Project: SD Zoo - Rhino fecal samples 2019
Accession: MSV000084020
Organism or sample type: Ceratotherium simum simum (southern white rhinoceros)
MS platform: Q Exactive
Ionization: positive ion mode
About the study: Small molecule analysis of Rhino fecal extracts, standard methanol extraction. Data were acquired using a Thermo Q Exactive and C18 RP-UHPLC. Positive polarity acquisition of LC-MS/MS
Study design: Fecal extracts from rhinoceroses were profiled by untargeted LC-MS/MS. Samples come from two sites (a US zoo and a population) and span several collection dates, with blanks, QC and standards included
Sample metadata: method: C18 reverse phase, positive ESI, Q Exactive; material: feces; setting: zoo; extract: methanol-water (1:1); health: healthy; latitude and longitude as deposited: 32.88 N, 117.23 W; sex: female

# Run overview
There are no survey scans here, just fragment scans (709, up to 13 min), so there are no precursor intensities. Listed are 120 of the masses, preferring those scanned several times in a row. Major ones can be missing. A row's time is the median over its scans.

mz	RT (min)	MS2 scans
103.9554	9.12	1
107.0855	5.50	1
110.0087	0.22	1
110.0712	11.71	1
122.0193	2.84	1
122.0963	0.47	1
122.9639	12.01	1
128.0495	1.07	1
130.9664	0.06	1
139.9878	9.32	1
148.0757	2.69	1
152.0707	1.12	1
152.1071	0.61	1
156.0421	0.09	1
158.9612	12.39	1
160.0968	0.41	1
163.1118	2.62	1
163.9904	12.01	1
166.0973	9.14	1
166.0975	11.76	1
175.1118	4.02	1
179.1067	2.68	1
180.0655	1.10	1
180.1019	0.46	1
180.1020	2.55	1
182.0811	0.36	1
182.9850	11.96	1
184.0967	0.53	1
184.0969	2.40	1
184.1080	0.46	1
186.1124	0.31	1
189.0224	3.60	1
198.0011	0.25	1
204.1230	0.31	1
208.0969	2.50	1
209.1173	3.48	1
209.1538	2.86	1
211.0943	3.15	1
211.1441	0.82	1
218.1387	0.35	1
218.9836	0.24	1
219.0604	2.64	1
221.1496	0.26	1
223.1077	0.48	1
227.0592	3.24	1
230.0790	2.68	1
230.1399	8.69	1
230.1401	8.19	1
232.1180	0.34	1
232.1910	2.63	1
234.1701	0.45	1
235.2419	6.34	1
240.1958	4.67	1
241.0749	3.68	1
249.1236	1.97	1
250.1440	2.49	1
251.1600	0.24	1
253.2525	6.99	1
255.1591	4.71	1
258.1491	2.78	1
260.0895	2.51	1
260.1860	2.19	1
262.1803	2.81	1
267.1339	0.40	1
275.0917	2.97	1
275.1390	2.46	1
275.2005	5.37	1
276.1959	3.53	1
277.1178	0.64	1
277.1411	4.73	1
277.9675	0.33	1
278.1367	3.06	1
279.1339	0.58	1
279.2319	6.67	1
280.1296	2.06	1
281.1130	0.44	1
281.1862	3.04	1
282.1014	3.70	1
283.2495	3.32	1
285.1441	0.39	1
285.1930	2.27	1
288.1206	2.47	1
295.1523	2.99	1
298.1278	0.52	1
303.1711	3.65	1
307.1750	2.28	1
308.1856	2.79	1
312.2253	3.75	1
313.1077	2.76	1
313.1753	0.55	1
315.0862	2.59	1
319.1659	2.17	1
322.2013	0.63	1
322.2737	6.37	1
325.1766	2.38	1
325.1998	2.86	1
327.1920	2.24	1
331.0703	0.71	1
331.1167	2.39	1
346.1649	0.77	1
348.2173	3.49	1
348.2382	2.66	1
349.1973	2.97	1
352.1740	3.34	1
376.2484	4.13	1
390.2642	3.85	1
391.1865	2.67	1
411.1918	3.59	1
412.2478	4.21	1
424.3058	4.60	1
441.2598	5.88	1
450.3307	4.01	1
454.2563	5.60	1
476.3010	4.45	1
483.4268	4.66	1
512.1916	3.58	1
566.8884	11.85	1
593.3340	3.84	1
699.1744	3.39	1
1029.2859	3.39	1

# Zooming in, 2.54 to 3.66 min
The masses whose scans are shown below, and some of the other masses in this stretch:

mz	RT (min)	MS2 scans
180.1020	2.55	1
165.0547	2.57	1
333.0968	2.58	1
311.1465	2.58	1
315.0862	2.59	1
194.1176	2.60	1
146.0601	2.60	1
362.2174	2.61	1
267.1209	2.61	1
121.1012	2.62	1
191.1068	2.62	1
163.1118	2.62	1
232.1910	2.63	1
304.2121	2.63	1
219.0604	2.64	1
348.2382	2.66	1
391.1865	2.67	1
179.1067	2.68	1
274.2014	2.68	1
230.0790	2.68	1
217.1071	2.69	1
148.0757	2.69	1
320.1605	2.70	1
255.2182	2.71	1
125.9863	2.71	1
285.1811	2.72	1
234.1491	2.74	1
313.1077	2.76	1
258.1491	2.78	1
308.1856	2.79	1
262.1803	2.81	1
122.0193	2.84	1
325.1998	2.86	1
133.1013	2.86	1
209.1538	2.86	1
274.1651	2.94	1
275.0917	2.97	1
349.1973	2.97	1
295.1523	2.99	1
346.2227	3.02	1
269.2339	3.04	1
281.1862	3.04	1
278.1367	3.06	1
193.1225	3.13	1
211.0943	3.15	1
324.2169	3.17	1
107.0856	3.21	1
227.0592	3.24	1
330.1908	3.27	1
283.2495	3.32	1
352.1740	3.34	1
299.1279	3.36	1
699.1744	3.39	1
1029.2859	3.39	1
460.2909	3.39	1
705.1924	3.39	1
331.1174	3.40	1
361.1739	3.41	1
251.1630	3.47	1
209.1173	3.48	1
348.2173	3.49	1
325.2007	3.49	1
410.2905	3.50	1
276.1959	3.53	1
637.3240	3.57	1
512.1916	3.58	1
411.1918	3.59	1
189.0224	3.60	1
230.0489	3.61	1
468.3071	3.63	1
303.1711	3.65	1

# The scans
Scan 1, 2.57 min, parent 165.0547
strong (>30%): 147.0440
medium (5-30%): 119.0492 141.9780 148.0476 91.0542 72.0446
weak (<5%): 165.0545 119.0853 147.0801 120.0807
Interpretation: Composition C9H9O3+; not identified further. Likely class: Cinnamic acids and derivatives.
Assigned peaks:
- 165.0545 = precursor
- 147.0440 = C9H7O2+ loss of H2O
- 119.0492 = C8H7O+ loss of CH2O2
- 91.0542 = C7H7+ loss of C2H2O3

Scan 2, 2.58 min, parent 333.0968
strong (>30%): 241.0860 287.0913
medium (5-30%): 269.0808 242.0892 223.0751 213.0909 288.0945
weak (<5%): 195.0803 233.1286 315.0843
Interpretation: Likely formula C17H16O7 ([M+H]+, ion C17H17O7+).
Assigned peaks:
- 287.0913 = C16H15O5+ loss of CH2O2
- 269.0808 = C16H13O4+ loss of CH2O2 + H2O
- 241.0860 = C15H13O3+ loss of C2H4O4
- 223.0751 = C15H11O2+
- 213.0909 = C14H13O2+
- 195.0803 = C14H11O+

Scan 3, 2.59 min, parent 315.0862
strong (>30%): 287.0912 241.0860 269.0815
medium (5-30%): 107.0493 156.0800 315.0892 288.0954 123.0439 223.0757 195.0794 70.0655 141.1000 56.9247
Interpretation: Appears at about the same time as scan 2, and the two masses fit one molecule, C17H16O7, as [M+H]+ there and [M+H-H2O]+ here. The ion is then C17H15O6+.
Assigned peaks:
- 315.0892 = precursor
- 287.0912 = C16H15O5+ loss of CO
- 269.0815 = C16H13O4+ loss of CH2O2
- 241.0860 = C15H13O3+ loss of C2H2O3
- 223.0757 = C15H11O2+ loss of C2H4O4
- 123.0439 = C7H7O2+
- 107.0493 = C7H7O+

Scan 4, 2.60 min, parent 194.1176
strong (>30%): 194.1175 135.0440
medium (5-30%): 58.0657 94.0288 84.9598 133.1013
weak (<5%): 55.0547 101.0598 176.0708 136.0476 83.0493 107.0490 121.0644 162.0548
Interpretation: Composition C11H16NO2+; not identified further.
Structure candidates for C11H16NO2 [M]+, most likely first:
- 0.18 (4-carboxyphenyl)methyl-trimethylazanium, C[N+](C)(C)Cc1ccc(C(=O)O)cc1
- 0.04 (3-carboxyphenyl)methyl-trimethylazanium, C[N+](C)(C)Cc1cccc(C(=O)O)c1
- 0.78 not listed
Assigned peaks:
- 194.1175 = precursor
- 135.0440 = C8H7O2+ loss of C3H9N
- 133.1013 = C10H13+ loss of CH3NO2
- 121.0644 = C8H9O+ loss of C3H7NO
- 107.0490 = C7H7O+ loss of C4H9NO
- 101.0598 = C5H9O2+ loss of C6H7N
- 94.0288 = C5H4NO+
- 83.0493 = C5H7O+
- 58.0657 = C3H8N+
- 55.0547 = C4H7+

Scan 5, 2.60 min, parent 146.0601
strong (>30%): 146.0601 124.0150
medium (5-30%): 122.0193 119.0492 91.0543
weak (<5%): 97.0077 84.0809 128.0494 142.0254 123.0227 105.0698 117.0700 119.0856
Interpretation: Composition C9H8NO+; not identified further.

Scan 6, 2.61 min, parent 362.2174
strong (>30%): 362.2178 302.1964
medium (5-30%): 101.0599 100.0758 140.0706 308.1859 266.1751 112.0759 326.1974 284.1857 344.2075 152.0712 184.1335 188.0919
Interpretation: Likely formula C17H31NO7 ([M+H]+, ion C17H32NO7+).
Assigned peaks:
- 362.2178 = precursor
- 344.2075 = C17H30NO6+ loss of H2O
- 326.1974 = C17H28NO5+ loss of 2 H2O
- 308.1859 = C17H26NO4+ loss of 3 H2O
- 302.1964 = C15H28NO5+ loss of C2H4O2
- 284.1857 = C15H26NO4+ loss of C2H6O3
- 266.1751 = C15H24NO3+
- 188.0919 = C8H14NO4+
- 184.1335 = C10H18NO2+
- 152.0712 = C8H10NO2+
- 140.0706 = C7H10NO2+
- 112.0759 = C6H10NO+
- 101.0599 = C5H9O2+
- 100.0758 = C5H10NO+

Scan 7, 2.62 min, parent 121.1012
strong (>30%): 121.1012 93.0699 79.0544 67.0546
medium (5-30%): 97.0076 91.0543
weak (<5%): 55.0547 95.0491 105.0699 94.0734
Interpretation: Composition C9H13+; not identified further.
Assigned peaks:
- 121.1012 = precursor
- 105.0699 = C8H9+ loss of CH4
- 93.0699 = C7H9+ loss of C2H4
- 91.0543 = C7H7+ loss of C2H6
- 79.0544 = C6H7+ loss of C3H6
- 67.0546 = C5H7+ loss of C4H6
- 55.0547 = C4H7+ loss of C5H6

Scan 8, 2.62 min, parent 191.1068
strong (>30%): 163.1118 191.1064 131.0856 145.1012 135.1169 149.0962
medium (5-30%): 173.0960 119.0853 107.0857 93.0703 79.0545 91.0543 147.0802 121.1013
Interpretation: Composition C12H15O2+; not identified further.
Assigned peaks:
- 191.1064 = precursor
- 173.0960 = C12H13O+ loss of H2O
- 163.1118 = C11H15O+ loss of CO
- 149.0962 = C10H13O+ loss of C2H2O
- 147.0802 = C10H11O+ loss of C2H4O
- 145.1012 = C11H13+ loss of CH2O2
- 135.1169 = C10H15+ loss of C2O2
- 131.0856 = C10H11+ loss of C2H4O2
- 121.1013 = C9H13+ loss of C3H2O2
- 119.0853 = C9H11+ loss of C3H4O2
- 107.0857 = C8H11+ loss of C4H4O2
- 93.0703 = C7H9+ loss of C5H6O2
- 91.0543 = C7H7+
- 79.0545 = C6H7+

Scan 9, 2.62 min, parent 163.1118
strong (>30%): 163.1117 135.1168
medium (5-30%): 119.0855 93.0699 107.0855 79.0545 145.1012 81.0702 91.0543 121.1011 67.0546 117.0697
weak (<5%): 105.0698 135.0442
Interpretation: Composition C11H15O+; not identified further.
Assigned peaks:
- 163.1117 = precursor
- 145.1012 = C11H13+ loss of H2O
- 135.1168 = C10H15+ loss of CO
- 121.1011 = C9H13+ loss of C2H2O
- 119.0855 = C9H11+ loss of C2H4O
- 117.0697 = C9H9+ loss of C2H6O
- 107.0855 = C8H11+ loss of C3H4O
- 105.0698 = C8H9+ loss of C3H6O
- 93.0699 = C7H9+ loss of C4H6O
- 91.0543 = C7H7+ loss of C4H8O
- 81.0702 = C6H9+ loss of C5H6O
- 79.0545 = C6H7+ loss of C5H8O
- 67.0546 = C5H7+ loss of C6H8O

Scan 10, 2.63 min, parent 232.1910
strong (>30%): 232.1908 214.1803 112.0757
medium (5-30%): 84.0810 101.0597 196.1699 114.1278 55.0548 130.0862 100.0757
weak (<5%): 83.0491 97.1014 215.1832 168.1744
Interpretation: Likely formula C12H25NO3 ([M+H]+, ion C12H26NO3+).
Assigned peaks:
- 232.1908 = precursor
- 214.1803 = C12H24NO2+ loss of H2O
- 196.1699 = C12H22NO+ loss of 2 H2O
- 168.1744 = C11H22N+ loss of CH2O2 + H2O
- 130.0862 = C6H12NO2+
- 114.1278 = C7H16N+
- 112.0757 = C6H10NO+
- 101.0597 = C5H9O2+
- 100.0757 = C5H10NO+
- 97.1014 = C7H13+
- 84.0810 = C5H10N+
- 83.0491 = C5H7O+
- 55.0548 = C4H7+

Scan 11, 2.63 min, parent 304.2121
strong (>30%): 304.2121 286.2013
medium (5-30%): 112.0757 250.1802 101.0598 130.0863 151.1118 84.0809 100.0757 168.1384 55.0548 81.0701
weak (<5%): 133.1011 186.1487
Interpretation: Likely formula C15H29NO5 ([M+H]+, ion C15H30NO5+).
Structure candidates for C15H29NO5 [M+H]+, most likely first:
- 0.11 O=C(O)CCCCCCCC(O)CNCCCCC(=O)O (in silico)
- 0.89 not listed
Assigned peaks:
- 304.2121 = precursor
- 286.2013 = C15H28NO4+ loss of H2O
- 250.1802 = C15H24NO2+ loss of 3 H2O
- 186.1487 = C10H20NO2+
- 168.1384 = C10H18NO+
- 151.1118 = C10H15O+
- 133.1011 = C10H13+
- 130.0863 = C6H12NO2+
- 112.0757 = C6H10NO+
- 101.0598 = C5H9O2+
- 100.0757 = C5H10NO+
- 84.0809 = C5H10N+
- 81.0701 = C6H9+
- 55.0548 = C4H7+

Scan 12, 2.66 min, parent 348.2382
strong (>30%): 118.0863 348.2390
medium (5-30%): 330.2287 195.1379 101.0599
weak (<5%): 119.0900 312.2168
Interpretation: Ion formula probably C17H34NO6+.
Assigned peaks:
- 348.2390 = precursor
- 330.2287 = C17H32NO5+ loss of H2O
- 118.0863 = C5H12NO2+
- 101.0599 = C5H9O2+

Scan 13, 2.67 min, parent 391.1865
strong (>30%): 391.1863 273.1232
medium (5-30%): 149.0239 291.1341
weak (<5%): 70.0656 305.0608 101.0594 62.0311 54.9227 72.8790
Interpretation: Ranked ion formulas (unconfirmed): C20H27N2O6+ 0.68. Under C20H27N2O6+: fragments: 291.1341 C15H19N2O4+, 273.1232 C15H17N2O3+, 149.0239 C8H5O3+, 101.0594 C5H9O2+, 70.0656 C4H8N+. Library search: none.

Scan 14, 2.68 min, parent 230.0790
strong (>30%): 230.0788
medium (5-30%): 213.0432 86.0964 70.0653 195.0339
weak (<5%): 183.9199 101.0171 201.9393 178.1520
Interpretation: Ion formula probably C11H13NNaO3+. Another ion of the same compound would help confirm this.

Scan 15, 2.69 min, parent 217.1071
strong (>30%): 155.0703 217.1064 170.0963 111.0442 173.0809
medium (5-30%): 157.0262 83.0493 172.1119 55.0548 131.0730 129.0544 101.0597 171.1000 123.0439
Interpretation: Likely formula C10H16O5 ([M+H]+, ion C10H17O5+).
Assigned peaks:
- 217.1064 = precursor
- 173.0809 = C8H13O4+ loss of C2H4O
- 155.0703 = C8H11O3+ loss of C2H6O2
- 129.0544 = C6H9O3+ loss of C4H8O2
- 123.0439 = C7H7O2+
- 111.0442 = C6H7O2+
- 101.0597 = C5H9O2+
- 83.0493 = C5H7O+
- 55.0548 = C4H7+

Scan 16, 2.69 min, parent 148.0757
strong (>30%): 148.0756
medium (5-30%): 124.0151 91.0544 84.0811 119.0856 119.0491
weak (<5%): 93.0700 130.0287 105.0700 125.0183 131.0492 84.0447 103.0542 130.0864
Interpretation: Ion formula probably C9H10NO+.

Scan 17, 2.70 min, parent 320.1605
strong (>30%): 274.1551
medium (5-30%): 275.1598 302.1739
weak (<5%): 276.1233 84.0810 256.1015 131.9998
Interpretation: Precursor loses CH2O2 to 274.1551. Ranked ion formulas (unconfirmed): C16H22N3O4+ 0.93. If right, neutral C16H21N3O4, [M+H]+. Under C16H22N3O4+: assigned ions: 276.1233 C15H18NO4+, 274.1551 C15H20N3O2+, 84.0810 C5H10N+. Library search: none.

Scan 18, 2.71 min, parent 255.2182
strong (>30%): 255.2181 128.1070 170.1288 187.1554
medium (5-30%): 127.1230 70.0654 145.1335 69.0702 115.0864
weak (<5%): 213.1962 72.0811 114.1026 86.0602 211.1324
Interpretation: Likely formula C13H26N4O ([M+H]+, ion C13H27N4O+).
Assigned peaks:
- 255.2181 = precursor
- 213.1962 = C12H25N2O+ loss of CH2N2
- 187.1554 = C8H19N4O+ loss of C5H8
- 170.1288 = C8H16N3O+ loss of C5H11N
- 145.1335 = C7H17N2O+
- 128.1070 = C7H14NO+
- 127.1230 = C7H15N2+
- 115.0864 = C5H11N2O+
- 114.1026 = C5H12N3+
- 86.0602 = C4H8NO+
- 72.0811 = C4H10N+
- 70.0654 = C4H8N+
- 69.0702 = C5H9+

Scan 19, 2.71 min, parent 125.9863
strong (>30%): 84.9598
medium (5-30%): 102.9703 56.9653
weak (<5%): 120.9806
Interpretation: Probably not a sample metabolite as such: calcium adduct ion, CaC3H4NO2+.

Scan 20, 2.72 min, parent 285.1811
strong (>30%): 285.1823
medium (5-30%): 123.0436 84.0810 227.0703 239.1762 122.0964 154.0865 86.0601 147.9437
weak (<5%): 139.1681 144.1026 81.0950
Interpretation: Ion formula probably C14H25N2O4+.
Assigned peaks:
- 285.1823 = precursor
- 239.1762 = C13H23N2O2+ loss of CH2O2
- 154.0865 = C8H12NO2+
- 144.1026 = C7H14NO2+
- 123.0436 = C7H7O2+
- 122.0964 = C8H12N+
- 86.0601 = C4H8NO+
- 84.0810 = C5H10N+

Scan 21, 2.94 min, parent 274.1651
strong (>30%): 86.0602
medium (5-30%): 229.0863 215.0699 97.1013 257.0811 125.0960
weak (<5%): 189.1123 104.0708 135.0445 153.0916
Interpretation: Likely formula C13H23NO5 ([M+H]+, ion C13H24NO5+). Likely class: Carboxylic acids and derivatives.
Structure candidates for C13H23NO5 [M+H]+, most likely first:
- 0.22 9-(3-carboxypropylamino)-9-oxononanoic acid, O=C(O)CCCCCCCC(=O)NCCCC(=O)O (in silico)
- 0.78 not listed
Assigned peaks:
- 125.0960 = C8H13O+
- 97.1013 = C7H13+
- 86.0602 = C4H8NO+

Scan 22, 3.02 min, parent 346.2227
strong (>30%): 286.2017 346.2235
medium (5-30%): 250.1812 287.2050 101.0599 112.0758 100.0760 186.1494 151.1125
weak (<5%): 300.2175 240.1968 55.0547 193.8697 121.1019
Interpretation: Likely formula C17H31NO6 ([M+H]+, ion C17H32NO6+).
Assigned peaks:
- 346.2235 = precursor
- 300.2175 = C16H30NO4+ loss of CH2O2
- 286.2017 = C15H28NO4+ loss of C2H4O2
- 250.1812 = C15H24NO2+
- 240.1968 = C14H26NO2+
- 186.1494 = C10H20NO2+
- 151.1125 = C10H15O+
- 112.0758 = C6H10NO+
- 101.0599 = C5H9O2+
- 100.0760 = C5H10NO+

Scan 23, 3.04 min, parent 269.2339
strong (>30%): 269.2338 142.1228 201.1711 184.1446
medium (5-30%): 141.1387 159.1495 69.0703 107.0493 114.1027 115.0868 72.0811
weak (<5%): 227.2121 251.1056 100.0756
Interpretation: Likely formula C14H28N4O ([M+H]+, ion C14H29N4O+).
Structure candidates for C14H28N4O [M+H]+, most likely first:
- 0.09 CCCC(=O)NCCCCN(CC=C(C)C)C(=N)N (in silico)
- 0.04 CCCC(=O)NCCCCNC(=N)NCC=C(C)C (in silico)
- 0.87 not listed
Assigned peaks:
- 269.2338 = precursor
- 227.2121 = C13H27N2O+ loss of CH2N2
- 201.1711 = C9H21N4O+ loss of C5H8
- 184.1446 = C9H18N3O+ loss of C5H11N
- 159.1495 = C8H19N2O+
- 142.1228 = C8H16NO+
- 141.1387 = C8H17N2+
- 115.0868 = C5H11N2O+
- 114.1027 = C5H12N3+
- 107.0493 = C7H7O+
- 100.0756 = C5H10NO+
- 72.0811 = C4H10N+
- 69.0703 = C5H9+

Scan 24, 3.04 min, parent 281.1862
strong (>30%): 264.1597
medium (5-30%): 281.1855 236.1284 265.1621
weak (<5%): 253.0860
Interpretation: Composition C15H25N2O3+; not identified further.
Structure candidates for C15H21NO3 [M+NH4]+, most likely first:
- 0.17 Hydroxypethidine, CCOC(=O)C1(c2cccc(O)c2)CCN(C)CC1
- 0.83 not listed
Assigned peaks:
- 281.1855 = precursor
- 264.1597 = C15H22NO3+ loss of NH3
- 236.1284 = C13H18NO3+ loss of C2H7N

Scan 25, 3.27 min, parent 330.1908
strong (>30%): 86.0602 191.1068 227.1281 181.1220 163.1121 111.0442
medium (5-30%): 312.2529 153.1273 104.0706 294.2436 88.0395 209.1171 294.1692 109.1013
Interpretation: Likely formula C16H27NO6 ([M+H]+, ion C16H28NO6+). Likely class: Carboxylic acids and derivatives.
Assigned peaks:
- 294.1692 = C16H24NO4+ loss of 2 H2O
- 227.1281 = C12H19O4+
- 209.1171 = C12H17O3+
- 181.1220 = C11H17O2+
- 163.1121 = C11H15O+
- 153.1273 = C10H17O+
- 111.0442 = C6H7O2+
- 109.1013 = C8H13+
- 104.0706 = C4H10NO2+
- 88.0395 = C3H6NO2+
- 86.0602 = C4H8NO+

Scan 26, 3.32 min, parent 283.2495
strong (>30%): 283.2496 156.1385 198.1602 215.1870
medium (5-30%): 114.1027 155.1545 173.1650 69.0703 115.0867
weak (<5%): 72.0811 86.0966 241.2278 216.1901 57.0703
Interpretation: Likely formula C15H30N4O ([M+H]+, ion C15H31N4O+).
Assigned peaks:
- 283.2496 = precursor
- 241.2278 = C14H29N2O+ loss of CH2N2
- 215.1870 = C10H23N4O+ loss of C5H8
- 198.1602 = C10H20N3O+ loss of C5H11N
- 173.1650 = C9H21N2O+
- 156.1385 = C9H18NO+
- 155.1545 = C9H19N2+
- 115.0867 = C5H11N2O+
- 114.1027 = C5H12N3+
- 86.0966 = C5H12N+
- 72.0811 = C4H10N+
- 69.0703 = C5H9+
- 57.0703 = C4H9+

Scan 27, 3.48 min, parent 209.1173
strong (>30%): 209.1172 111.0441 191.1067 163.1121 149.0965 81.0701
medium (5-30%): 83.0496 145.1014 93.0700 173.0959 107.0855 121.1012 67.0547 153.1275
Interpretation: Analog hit: 5-(6-Methyl-6-hydroxyheptyl)furan-2(5H)-one | CC(C)(O)CCCCCC1C=CC(=O)O1 | [M+H-H2O]+ | delta +13.9793 | +O -H2. That gives C12H17O3+. The scaffold is a hypothesis.
Assigned peaks:
- 209.1172 = precursor
- 191.1067 = C12H15O2+ loss of H2O
- 173.0959 = C12H13O+ loss of 2 H2O
- 163.1121 = C11H15O+ loss of CH2O2
- 149.0965 = C10H13O+ loss of C2H4O2
- 121.1012 = C9H13+ loss of C3H4O3
- 111.0441 = C6H7O2+ loss of C6H10O
- 107.0855 = C8H11+
- 93.0700 = C7H9+
- 83.0496 = C5H7O+
- 81.0701 = C6H9+
- 67.0547 = C5H7+

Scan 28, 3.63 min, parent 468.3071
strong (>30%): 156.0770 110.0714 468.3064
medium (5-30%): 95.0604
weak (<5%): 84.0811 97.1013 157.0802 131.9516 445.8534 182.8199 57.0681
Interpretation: Likely formula C24H41N3O6 ([M+H]+, ion C24H42N3O6+).
Assigned peaks:
- 468.3064 = precursor
- 156.0770 = C6H10N3O2+
- 110.0714 = C5H8N3+
- 97.1013 = C7H13+
- 95.0604 = C5H7N2+
- 84.0811 = C5H10N+

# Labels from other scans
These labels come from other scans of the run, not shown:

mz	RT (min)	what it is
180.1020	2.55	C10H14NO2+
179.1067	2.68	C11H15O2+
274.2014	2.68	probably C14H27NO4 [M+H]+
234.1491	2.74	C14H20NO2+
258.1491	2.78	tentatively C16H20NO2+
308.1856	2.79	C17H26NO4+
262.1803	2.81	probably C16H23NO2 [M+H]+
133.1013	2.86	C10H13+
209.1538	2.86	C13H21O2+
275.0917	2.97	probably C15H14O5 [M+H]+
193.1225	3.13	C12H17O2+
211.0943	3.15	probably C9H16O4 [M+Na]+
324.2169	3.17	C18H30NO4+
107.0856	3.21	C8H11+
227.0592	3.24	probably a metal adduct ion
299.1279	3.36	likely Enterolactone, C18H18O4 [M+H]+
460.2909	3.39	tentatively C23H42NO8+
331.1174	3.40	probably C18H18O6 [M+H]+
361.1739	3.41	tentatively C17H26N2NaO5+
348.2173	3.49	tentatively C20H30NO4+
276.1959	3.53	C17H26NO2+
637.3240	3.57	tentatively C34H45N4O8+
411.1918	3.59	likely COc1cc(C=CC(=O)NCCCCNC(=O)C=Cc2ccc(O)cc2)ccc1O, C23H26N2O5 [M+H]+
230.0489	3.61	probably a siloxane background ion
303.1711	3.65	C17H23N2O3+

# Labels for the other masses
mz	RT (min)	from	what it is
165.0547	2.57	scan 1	C9H9O3+
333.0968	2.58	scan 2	probably C17H16O7 [M+H]+
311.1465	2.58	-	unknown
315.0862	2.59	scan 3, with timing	probably [M+H-H2O]+ of the molecule that gives 333.0968 (C17H16O7)
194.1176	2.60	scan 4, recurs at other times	C11H16NO2+ (perhaps background, or a peak's tail)
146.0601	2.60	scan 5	probably C9H8NO+
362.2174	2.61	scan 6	probably C17H31NO7 [M+H]+
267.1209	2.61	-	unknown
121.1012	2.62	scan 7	C9H13+
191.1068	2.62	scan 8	C12H15O2+
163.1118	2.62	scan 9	C11H15O+
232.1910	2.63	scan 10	probably C12H25NO3 [M+H]+
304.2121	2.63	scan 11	probably C15H29NO5 [M+H]+
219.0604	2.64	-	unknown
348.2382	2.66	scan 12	tentatively C17H34NO6+
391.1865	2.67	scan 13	unknown
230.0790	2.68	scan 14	tentatively C11H13NNaO3+
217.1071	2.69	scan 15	probably C10H16O5 [M+H]+
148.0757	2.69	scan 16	tentatively C9H10NO+
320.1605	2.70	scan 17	unknown
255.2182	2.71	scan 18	probably C13H26N4O [M+H]+
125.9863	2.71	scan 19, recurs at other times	probably a calcium adduct ion (perhaps background, or a peak's tail)
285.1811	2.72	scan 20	tentatively C14H25N2O4+
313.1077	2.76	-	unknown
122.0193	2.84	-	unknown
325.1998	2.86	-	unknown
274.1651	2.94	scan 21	probably C13H23NO5 [M+H]+
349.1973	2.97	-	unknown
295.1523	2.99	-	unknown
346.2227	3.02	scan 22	probably C17H31NO6 [M+H]+
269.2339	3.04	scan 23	probably C14H28N4O [M+H]+
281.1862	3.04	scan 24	C15H25N2O3+
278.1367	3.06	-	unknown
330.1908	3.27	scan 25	probably C16H27NO6 [M+H]+
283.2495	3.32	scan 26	probably C15H30N4O [M+H]+
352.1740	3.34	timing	probably [M+Na]+ of the molecule that gives 330.1908 (C16H27NO6)
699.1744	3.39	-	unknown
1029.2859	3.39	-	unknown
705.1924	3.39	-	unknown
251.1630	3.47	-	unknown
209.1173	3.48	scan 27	C12H17O3+
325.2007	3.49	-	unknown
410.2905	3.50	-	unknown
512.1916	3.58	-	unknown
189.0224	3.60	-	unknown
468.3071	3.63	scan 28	probably C24H41N3O6 [M+H]+

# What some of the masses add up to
- At 2.58 min, 2 masses probably come from one molecule, C17H16O7: 333.0968 [M+H]+ and 315.0862 [M+H-H2O]+.
- At 3.27 min, 2 masses probably come from one molecule, C16H27NO6: 330.1908 [M+H]+ and 352.1740 [M+Na]+.